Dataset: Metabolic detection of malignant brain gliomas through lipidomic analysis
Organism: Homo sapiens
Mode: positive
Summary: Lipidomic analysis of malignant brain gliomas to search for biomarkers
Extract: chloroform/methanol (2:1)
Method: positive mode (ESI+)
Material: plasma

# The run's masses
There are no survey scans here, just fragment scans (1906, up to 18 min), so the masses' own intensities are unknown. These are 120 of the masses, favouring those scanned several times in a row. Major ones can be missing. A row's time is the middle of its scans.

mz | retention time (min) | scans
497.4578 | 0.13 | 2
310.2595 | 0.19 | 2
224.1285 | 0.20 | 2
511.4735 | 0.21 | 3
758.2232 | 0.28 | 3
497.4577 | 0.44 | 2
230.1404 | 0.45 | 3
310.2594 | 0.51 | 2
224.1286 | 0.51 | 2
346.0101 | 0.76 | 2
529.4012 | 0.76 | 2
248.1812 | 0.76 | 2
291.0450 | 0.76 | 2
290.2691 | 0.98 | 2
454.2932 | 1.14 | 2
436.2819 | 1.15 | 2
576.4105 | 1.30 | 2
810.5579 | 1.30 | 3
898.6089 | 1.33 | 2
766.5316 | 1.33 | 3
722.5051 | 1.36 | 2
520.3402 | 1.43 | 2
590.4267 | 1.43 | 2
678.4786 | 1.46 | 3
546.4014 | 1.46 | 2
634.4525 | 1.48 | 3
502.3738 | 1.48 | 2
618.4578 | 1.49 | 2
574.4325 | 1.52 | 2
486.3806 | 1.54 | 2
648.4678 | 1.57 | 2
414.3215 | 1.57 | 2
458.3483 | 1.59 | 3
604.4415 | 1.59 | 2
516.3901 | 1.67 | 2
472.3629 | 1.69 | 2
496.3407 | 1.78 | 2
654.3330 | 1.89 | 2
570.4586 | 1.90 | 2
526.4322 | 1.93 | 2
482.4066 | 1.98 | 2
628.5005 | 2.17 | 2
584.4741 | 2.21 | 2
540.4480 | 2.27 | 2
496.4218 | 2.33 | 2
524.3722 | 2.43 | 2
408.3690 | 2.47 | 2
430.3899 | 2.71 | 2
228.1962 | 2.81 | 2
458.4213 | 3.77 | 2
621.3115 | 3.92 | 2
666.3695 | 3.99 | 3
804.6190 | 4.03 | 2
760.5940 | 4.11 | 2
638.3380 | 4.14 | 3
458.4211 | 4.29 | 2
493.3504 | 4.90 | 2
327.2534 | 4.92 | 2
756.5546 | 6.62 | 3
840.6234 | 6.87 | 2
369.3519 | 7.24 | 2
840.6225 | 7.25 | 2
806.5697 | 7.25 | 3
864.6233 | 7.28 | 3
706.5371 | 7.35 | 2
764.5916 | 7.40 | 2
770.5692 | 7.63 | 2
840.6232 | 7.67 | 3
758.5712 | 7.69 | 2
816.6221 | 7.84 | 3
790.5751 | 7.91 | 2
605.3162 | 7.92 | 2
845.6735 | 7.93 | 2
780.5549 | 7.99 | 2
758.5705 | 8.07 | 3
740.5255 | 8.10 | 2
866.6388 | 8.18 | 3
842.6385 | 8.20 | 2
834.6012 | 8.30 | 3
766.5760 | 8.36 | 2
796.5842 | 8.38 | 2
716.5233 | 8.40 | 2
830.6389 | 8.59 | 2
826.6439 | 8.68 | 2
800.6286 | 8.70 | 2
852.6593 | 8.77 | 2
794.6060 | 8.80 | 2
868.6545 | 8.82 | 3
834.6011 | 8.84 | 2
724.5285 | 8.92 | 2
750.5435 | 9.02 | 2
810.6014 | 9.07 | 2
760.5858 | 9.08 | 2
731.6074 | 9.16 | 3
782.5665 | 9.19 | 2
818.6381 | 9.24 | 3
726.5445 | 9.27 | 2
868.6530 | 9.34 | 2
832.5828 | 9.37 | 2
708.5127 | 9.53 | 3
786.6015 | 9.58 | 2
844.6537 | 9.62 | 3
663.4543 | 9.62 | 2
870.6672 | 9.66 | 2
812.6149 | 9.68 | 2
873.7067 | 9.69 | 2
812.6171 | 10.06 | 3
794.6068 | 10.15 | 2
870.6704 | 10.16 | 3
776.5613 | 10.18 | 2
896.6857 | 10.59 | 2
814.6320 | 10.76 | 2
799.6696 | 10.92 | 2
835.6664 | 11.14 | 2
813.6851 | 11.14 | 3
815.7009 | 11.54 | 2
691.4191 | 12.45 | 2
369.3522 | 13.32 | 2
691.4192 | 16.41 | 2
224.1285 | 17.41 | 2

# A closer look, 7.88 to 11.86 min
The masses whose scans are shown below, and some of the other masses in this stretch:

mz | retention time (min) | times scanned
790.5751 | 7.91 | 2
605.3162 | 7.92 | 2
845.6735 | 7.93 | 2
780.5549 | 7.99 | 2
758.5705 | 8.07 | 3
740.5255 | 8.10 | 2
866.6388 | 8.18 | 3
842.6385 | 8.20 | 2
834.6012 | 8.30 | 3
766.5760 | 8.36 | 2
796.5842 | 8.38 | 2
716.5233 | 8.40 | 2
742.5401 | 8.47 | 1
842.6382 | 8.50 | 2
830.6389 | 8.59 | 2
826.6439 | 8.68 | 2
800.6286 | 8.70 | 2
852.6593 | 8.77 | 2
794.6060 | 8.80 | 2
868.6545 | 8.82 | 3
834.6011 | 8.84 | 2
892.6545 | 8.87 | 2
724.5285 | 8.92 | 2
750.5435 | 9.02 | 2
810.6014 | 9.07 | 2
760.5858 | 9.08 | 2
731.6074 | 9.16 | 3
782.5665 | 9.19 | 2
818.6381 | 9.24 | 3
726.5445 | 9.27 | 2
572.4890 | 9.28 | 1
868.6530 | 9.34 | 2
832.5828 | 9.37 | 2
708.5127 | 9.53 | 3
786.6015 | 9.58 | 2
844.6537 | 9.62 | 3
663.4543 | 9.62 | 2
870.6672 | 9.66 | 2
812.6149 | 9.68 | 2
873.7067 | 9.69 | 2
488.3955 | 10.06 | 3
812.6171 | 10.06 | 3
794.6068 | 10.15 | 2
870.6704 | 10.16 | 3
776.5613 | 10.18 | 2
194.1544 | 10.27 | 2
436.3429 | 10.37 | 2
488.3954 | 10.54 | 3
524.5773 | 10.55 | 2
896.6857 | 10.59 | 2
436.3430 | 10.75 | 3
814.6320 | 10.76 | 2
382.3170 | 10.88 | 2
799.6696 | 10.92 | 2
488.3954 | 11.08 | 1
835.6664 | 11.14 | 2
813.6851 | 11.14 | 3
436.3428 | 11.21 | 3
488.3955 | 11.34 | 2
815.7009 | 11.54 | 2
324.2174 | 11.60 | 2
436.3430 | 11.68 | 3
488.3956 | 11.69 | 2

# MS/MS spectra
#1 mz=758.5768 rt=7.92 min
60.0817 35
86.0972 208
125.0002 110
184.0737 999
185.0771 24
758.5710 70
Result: Small ions: 86.0972 C5H12N+. Ranked ion formulas (unconfirmed): C40H81NNaO10+, score 0.35.

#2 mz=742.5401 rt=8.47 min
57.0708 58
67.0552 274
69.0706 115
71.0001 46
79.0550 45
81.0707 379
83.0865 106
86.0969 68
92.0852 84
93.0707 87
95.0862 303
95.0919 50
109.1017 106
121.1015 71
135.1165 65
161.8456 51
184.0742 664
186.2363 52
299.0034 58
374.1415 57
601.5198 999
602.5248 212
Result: Ion formula C41H77NO8P+; adduct and structure open. Class: Glycerophospholipids.
Peak assignments:
57.0708: C4H9+
67.0552: C5H7+
69.0706: C5H9+
79.0550: C6H7+
81.0707: C6H9+
83.0865: C6H11+
86.0969: C5H12N+
93.0707: C7H9+
95.0862: C7H11+
109.1017: C8H13+
121.1015: C9H13+
184.0742: C5H15NO4P+

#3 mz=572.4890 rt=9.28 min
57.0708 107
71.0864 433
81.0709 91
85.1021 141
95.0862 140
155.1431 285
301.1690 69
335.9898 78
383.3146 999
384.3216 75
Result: Tentative composition C33H66NO6+.
Peak assignments:
57.0708: C4H9+
71.0864: C5H11+
81.0709: C6H9+
85.1021: C6H13+
95.0862: C7H11+
155.1431: C10H19O+

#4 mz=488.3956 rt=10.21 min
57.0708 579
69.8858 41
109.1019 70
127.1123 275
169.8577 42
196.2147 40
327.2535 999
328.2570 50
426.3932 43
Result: Tentative composition C27H54NO6+.

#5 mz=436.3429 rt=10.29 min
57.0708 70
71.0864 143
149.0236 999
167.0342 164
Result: Likely formula C26H42O4 ([M+NH4]+, ion C26H46NO4+). Class: Benzene and substituted derivatives.
Structure candidates for C26H42O4 [M+NH4]+, most likely first:
Dinonyl phthalate, CCCCCCCCCOC(=O)c1ccccc1C(=O)OCCCCCCCCC (11%)
Octyl decyl phthalate, CCCCCCCCCCOC(=O)c1ccccc1C(=O)OCCCCCCCC (5%)
1-O-heptyl 2-O-undecyl benzene-1,2-dicarboxylate, CCCCCCCCCCCOC(=O)c1ccccc1C(=O)OCCCCCCC (4%)
bis(2-ethylheptyl) benzene-1,2-dicarboxylate, CCCCCC(CC)COC(=O)c1ccccc1C(=O)OCC(CC)CCCCC (3%)
none of these (77%)
Peak assignments:
57.0708: C4H9+
71.0864: C5H11+
149.0236: C8H5O3+
167.0342: C8H7O4+

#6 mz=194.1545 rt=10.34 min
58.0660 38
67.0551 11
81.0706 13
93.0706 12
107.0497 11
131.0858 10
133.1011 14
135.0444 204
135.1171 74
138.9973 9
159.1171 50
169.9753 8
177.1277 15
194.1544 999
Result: Likely formula C12H19NO ([M+H]+, ion C12H20NO+).

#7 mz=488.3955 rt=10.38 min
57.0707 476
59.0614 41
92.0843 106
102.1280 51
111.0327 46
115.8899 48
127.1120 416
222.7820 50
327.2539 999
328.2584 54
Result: Tentative composition C27H54NO6+.
Peak assignments:
57.0707: C4H9+
127.1120: C8H15O+
327.2539: C19H35O4+

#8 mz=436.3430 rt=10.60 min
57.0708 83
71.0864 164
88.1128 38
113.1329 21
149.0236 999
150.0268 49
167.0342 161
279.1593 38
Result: Likely formula C26H42O4 ([M+NH4]+, ion C26H46NO4+). Class: Benzene and substituted derivatives.
Structure candidates for C26H42O4 [M+NH4]+, most likely first:
Dinonyl phthalate, CCCCCCCCCOC(=O)c1ccccc1C(=O)OCCCCCCCCC (11%)
Octyl decyl phthalate, CCCCCCCCCCOC(=O)c1ccccc1C(=O)OCCCCCCCC (5%)
1-O-heptyl 2-O-undecyl benzene-1,2-dicarboxylate, CCCCCCCCCCCOC(=O)c1ccccc1C(=O)OCCCCCCC (4%)
bis(2-ethylheptyl) benzene-1,2-dicarboxylate, CCCCCC(CC)COC(=O)c1ccccc1C(=O)OCC(CC)CCCCC (3%)
none of these (77%)
Peak assignments:
57.0708: C4H9+
71.0864: C5H11+
149.0236: C8H5O3+
167.0342: C8H7O4+

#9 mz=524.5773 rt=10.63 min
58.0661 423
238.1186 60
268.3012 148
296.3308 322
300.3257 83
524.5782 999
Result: Tentative composition C35H74NO+.
Structure candidates, most likely first:
3-dotriacontoxypropan-1-amine, CCCCCCCCCCCCCCCCCCCCCCCCCCCCCCCCOCCCN as [M+H]+ (11%)
ethyl-heptadecyl-hexadecyl-hydroxyazanium, CCCCCCCCCCCCCCCCC[N+](O)(CC)CCCCCCCCCCCCCCCC as [M]+ (5%)
N-heptadecyl-N-octadecylhydroxylamine, CCCCCCCCCCCCCCCCCCN(O)CCCCCCCCCCCCCCCCC as [M+H]+ (4%)
dihexadecyl-hydroxy-propylazanium, CCCCCCCCCCCCCCCC[N+](O)(CCC)CCCCCCCCCCCCCCCC as [M]+ (3%)
none of these (77%)
Peak assignments:
58.0661: C3H8N+
268.3012: C18H38N+
524.5782: C35H74NO+ precursor

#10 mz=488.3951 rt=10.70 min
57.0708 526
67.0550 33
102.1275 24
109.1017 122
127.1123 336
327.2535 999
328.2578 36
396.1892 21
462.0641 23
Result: Tentative composition C27H54NO6+.

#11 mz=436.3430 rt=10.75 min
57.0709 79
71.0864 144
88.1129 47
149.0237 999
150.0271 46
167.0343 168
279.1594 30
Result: Likely formula C26H42O4 ([M+NH4]+, ion C26H46NO4+). Class: Benzene and substituted derivatives.
Structure candidates for C26H42O4 [M+NH4]+, most likely first:
Dinonyl phthalate, CCCCCCCCCOC(=O)c1ccccc1C(=O)OCCCCCCCCC (11%)
Octyl decyl phthalate, CCCCCCCCCCOC(=O)c1ccccc1C(=O)OCCCCCCCC (5%)
1-O-heptyl 2-O-undecyl benzene-1,2-dicarboxylate, CCCCCCCCCCCOC(=O)c1ccccc1C(=O)OCCCCCCC (4%)
bis(2-ethylheptyl) benzene-1,2-dicarboxylate, CCCCCC(CC)COC(=O)c1ccccc1C(=O)OCC(CC)CCCCC (3%)
none of these (77%)
Peak assignments:
57.0709: C4H9+
71.0864: C5H11+
149.0237: C8H5O3+
167.0343: C8H7O4+

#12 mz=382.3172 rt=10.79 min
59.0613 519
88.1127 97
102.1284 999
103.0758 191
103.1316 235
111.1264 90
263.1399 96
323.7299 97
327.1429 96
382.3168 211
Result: Small ions: 103.0758 C5H11O2+, 102.1284 C6H16N+, 88.1127 C5H14N+.

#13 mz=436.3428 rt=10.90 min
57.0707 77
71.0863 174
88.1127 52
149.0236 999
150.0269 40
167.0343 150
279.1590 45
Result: Likely formula C26H42O4 ([M+NH4]+, ion C26H46NO4+). Class: Benzene and substituted derivatives.
Structure candidates for C26H42O4 [M+NH4]+, most likely first:
Dinonyl phthalate, CCCCCCCCCOC(=O)c1ccccc1C(=O)OCCCCCCCCC (11%)
Octyl decyl phthalate, CCCCCCCCCCOC(=O)c1ccccc1C(=O)OCCCCCCCC (5%)
1-O-heptyl 2-O-undecyl benzene-1,2-dicarboxylate, CCCCCCCCCCCOC(=O)c1ccccc1C(=O)OCCCCCCC (4%)
bis(2-ethylheptyl) benzene-1,2-dicarboxylate, CCCCCC(CC)COC(=O)c1ccccc1C(=O)OCC(CC)CCCCC (3%)
none of these (77%)
Peak assignments:
57.0707: C4H9+
71.0863: C5H11+
149.0236: C8H5O3+
167.0343: C8H7O4+

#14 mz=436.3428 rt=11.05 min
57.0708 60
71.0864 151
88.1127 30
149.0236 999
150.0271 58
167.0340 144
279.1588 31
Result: Likely formula C26H42O4 ([M+NH4]+, ion C26H46NO4+). Class: Benzene and substituted derivatives.
Structure candidates for C26H42O4 [M+NH4]+, most likely first:
Dinonyl phthalate, CCCCCCCCCOC(=O)c1ccccc1C(=O)OCCCCCCCCC (11%)
Octyl decyl phthalate, CCCCCCCCCCOC(=O)c1ccccc1C(=O)OCCCCCCCC (5%)
1-O-heptyl 2-O-undecyl benzene-1,2-dicarboxylate, CCCCCCCCCCCOC(=O)c1ccccc1C(=O)OCCCCCCC (4%)
bis(2-ethylheptyl) benzene-1,2-dicarboxylate, CCCCCC(CC)COC(=O)c1ccccc1C(=O)OCC(CC)CCCCC (3%)
none of these (77%)
Peak assignments:
57.0708: C4H9+
71.0864: C5H11+
149.0236: C8H5O3+
167.0340: C8H7O4+

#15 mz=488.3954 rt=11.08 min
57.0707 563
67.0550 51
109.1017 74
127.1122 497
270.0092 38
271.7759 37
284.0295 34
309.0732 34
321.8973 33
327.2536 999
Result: Tentative composition C27H54NO6+.
Peak assignments:
57.0707: C4H9+
67.0550: C5H7+
109.1017: C8H13+
127.1122: C8H15O+
327.2536: C19H35O4+

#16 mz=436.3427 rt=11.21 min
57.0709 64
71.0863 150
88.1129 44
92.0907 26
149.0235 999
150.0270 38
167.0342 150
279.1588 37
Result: Likely formula C26H42O4 ([M+NH4]+, ion C26H46NO4+).
Structure candidates for C26H42O4 [M+NH4]+, most likely first:
Dinonyl phthalate, CCCCCCCCCOC(=O)c1ccccc1C(=O)OCCCCCCCCC (11%)
Octyl decyl phthalate, CCCCCCCCCCOC(=O)c1ccccc1C(=O)OCCCCCCCC (5%)
1-O-heptyl 2-O-undecyl benzene-1,2-dicarboxylate, CCCCCCCCCCCOC(=O)c1ccccc1C(=O)OCCCCCCC (4%)
bis(2-ethylheptyl) benzene-1,2-dicarboxylate, CCCCCC(CC)COC(=O)c1ccccc1C(=O)OCC(CC)CCCCC (3%)
none of these (77%)
Peak assignments:
57.0709: C4H9+
71.0863: C5H11+
149.0235: C8H5O3+
167.0342: C8H7O4+

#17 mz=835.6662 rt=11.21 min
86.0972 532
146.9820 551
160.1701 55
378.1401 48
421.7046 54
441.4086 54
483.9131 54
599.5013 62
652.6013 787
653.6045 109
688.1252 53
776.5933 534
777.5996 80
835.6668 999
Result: Ion formula C47H93N2NaO6P+; adduct and structure open.

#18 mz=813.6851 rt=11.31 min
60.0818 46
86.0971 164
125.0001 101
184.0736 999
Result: Level 3: SM 42:2;O2 | C47H93N2O6P | [M+H]+. Only the total of carbons and double bonds is known.
Peak assignments:
60.0818: C3H10N+
86.0971: C5H12N+
125.0001: C2H6O4P+
184.0736: C5H15NO4P+

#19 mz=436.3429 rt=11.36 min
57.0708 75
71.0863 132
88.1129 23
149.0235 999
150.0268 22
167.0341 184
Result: Likely formula C26H42O4 ([M+NH4]+, ion C26H46NO4+).
Structure candidates for C26H42O4 [M+NH4]+, most likely first:
Dinonyl phthalate, CCCCCCCCCOC(=O)c1ccccc1C(=O)OCCCCCCCCC (11%)
Octyl decyl phthalate, CCCCCCCCCCOC(=O)c1ccccc1C(=O)OCCCCCCCC (5%)
1-O-heptyl 2-O-undecyl benzene-1,2-dicarboxylate, CCCCCCCCCCCOC(=O)c1ccccc1C(=O)OCCCCCCC (4%)
bis(2-ethylheptyl) benzene-1,2-dicarboxylate, CCCCCC(CC)COC(=O)c1ccccc1C(=O)OCC(CC)CCCCC (3%)
none of these (77%)
Peak assignments:
57.0708: C4H9+
71.0863: C5H11+
149.0235: C8H5O3+
167.0341: C8H7O4+

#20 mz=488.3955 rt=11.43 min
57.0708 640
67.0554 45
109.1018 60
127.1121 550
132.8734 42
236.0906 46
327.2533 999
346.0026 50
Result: Tentative composition C27H54NO6+.
Peak assignments:
57.0708: C4H9+
67.0554: C5H7+
109.1018: C8H13+
127.1121: C8H15O+

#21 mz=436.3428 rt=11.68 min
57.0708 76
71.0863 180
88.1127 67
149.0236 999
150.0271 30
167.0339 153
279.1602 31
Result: Likely formula C26H42O4 ([M+NH4]+, ion C26H46NO4+). Class: Benzene and substituted derivatives.
Structure candidates for C26H42O4 [M+NH4]+, most likely first:
Dinonyl phthalate, CCCCCCCCCOC(=O)c1ccccc1C(=O)OCCCCCCCCC (11%)
Octyl decyl phthalate, CCCCCCCCCCOC(=O)c1ccccc1C(=O)OCCCCCCCC (5%)
1-O-heptyl 2-O-undecyl benzene-1,2-dicarboxylate, CCCCCCCCCCCOC(=O)c1ccccc1C(=O)OCCCCCCC (4%)
bis(2-ethylheptyl) benzene-1,2-dicarboxylate, CCCCCC(CC)COC(=O)c1ccccc1C(=O)OCC(CC)CCCCC (3%)
none of these (77%)
Peak assignments:
57.0708: C4H9+
71.0863: C5H11+
149.0236: C8H5O3+
167.0339: C8H7O4+

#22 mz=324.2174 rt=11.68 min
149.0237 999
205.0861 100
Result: [M+NH4]+ of C18H26O4; a weak lead is 2-O-(3-methylbutyl) 1-O-pentyl benzene-1,2-dicarboxylate, CCCCCOC(=O)c1ccccc1C(=O)OCCC(C)C or something close to it. Class: Benzene and substituted derivatives.
Peak assignments:
149.0237: C8H5O3+

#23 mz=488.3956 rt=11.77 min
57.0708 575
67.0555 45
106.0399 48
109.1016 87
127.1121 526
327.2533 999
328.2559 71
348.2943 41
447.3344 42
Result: Tentative composition C27H54NO6+.
Peak assignments:
57.0708: C4H9+
67.0555: C5H7+
109.1016: C8H13+
127.1121: C8H15O+

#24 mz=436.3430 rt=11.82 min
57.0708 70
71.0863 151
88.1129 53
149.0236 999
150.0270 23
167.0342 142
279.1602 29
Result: Likely formula C26H42O4 ([M+NH4]+, ion C26H46NO4+). Class: Benzene and substituted derivatives.
Structure candidates for C26H42O4 [M+NH4]+, most likely first:
Dinonyl phthalate, CCCCCCCCCOC(=O)c1ccccc1C(=O)OCCCCCCCCC (11%)
Octyl decyl phthalate, CCCCCCCCCCOC(=O)c1ccccc1C(=O)OCCCCCCCC (5%)
1-O-heptyl 2-O-undecyl benzene-1,2-dicarboxylate, CCCCCCCCCCCOC(=O)c1ccccc1C(=O)OCCCCCCC (4%)
bis(2-ethylheptyl) benzene-1,2-dicarboxylate, CCCCCC(CC)COC(=O)c1ccccc1C(=O)OCC(CC)CCCCC (3%)
none of these (77%)
Peak assignments:
57.0708: C4H9+
71.0863: C5H11+
149.0236: C8H5O3+
167.0342: C8H7O4+

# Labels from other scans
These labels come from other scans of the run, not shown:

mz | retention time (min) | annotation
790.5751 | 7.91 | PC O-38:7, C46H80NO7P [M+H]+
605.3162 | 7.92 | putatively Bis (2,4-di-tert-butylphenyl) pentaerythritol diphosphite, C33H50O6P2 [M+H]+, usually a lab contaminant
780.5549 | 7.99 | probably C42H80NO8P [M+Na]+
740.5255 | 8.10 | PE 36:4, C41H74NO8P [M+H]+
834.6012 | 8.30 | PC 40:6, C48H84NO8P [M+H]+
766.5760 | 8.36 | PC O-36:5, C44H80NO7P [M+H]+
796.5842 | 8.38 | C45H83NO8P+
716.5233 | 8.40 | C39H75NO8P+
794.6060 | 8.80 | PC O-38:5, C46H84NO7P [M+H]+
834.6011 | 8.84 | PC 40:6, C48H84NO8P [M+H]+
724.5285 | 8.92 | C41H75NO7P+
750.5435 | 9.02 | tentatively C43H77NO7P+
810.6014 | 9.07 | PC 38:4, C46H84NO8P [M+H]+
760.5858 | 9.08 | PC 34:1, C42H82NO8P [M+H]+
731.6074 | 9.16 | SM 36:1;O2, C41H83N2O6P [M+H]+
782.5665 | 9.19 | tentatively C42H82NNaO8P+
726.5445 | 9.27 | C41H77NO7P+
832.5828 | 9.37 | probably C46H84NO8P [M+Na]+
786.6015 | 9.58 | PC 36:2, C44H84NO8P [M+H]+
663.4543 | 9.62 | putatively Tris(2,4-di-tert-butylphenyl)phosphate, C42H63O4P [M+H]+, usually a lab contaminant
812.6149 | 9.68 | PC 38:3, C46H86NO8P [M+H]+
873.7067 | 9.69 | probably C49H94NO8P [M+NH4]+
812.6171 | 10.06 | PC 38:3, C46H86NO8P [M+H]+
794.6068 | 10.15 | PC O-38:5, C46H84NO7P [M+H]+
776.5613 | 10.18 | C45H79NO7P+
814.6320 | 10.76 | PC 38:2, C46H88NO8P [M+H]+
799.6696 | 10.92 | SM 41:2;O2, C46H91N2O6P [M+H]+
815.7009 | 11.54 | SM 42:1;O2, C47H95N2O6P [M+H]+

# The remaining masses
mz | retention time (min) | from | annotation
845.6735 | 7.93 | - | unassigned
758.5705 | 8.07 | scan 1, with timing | probably [M+H]+ of the molecule that gives 780.5549 (C42H80NO8P)
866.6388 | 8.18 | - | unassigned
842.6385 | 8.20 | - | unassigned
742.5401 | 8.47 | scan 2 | C41H77NO8P+
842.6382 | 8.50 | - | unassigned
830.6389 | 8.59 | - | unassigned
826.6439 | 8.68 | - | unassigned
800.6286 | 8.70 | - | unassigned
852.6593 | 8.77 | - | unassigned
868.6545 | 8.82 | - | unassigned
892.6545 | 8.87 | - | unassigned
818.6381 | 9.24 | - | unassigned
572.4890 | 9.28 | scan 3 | tentatively C33H66NO6+
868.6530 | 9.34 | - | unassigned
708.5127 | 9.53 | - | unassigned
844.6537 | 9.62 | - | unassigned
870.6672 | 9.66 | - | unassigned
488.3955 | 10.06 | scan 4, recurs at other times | tentatively C27H54NO6+ (perhaps background, or a peak's tail)
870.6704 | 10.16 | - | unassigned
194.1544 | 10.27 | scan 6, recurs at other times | probably C12H19NO [M+H]+ (perhaps background, or a peak's tail)
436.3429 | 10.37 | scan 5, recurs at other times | probably C26H42O4 [M+NH4]+ (perhaps background, or a peak's tail)
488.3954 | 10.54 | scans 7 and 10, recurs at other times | tentatively C27H54NO6+ (perhaps background, or a peak's tail)
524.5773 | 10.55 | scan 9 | tentatively C35H74NO+
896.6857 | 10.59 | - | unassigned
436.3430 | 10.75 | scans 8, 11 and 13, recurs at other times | probably C26H42O4 [M+NH4]+ (perhaps background, or a peak's tail)
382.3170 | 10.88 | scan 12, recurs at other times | unassigned (perhaps background, or a peak's tail)
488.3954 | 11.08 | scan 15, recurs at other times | tentatively C27H54NO6+ (perhaps background, or a peak's tail)
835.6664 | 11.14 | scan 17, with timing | probably [M+Na]+ of the molecule that gives 813.6851 (SM 42:2;O2)
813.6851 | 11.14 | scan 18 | SM 42:2;O2, C47H93N2O6P [M+H]+
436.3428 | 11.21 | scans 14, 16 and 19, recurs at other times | probably C26H42O4 [M+NH4]+ (perhaps background, or a peak's tail)
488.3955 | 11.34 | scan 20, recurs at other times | tentatively C27H54NO6+ (perhaps background, or a peak's tail)
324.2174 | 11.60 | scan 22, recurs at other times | tentatively 2-O-(3-methylbutyl) 1-O-pentyl benzene-1,2-dicarboxylate or an isomer, C18H26O4 [M+NH4]+, usually a lab contaminant (perhaps background, or a peak's tail)
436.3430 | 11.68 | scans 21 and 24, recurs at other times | probably C26H42O4 [M+NH4]+ (perhaps background, or a peak's tail)
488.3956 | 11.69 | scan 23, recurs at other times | tentatively C27H54NO6+ (perhaps background, or a peak's tail)

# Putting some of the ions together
- At 7.99 min, 2 masses probably come from one molecule, C42H80NO8P: 780.5549 [M+Na]+ and 758.5705 [M+H]+.
- At 11.14 min, 2 masses probably come from one molecule, SM 42:2;O2 (C47H93N2O6P): 813.6851 [M+H]+ and 835.6664 [M+Na]+.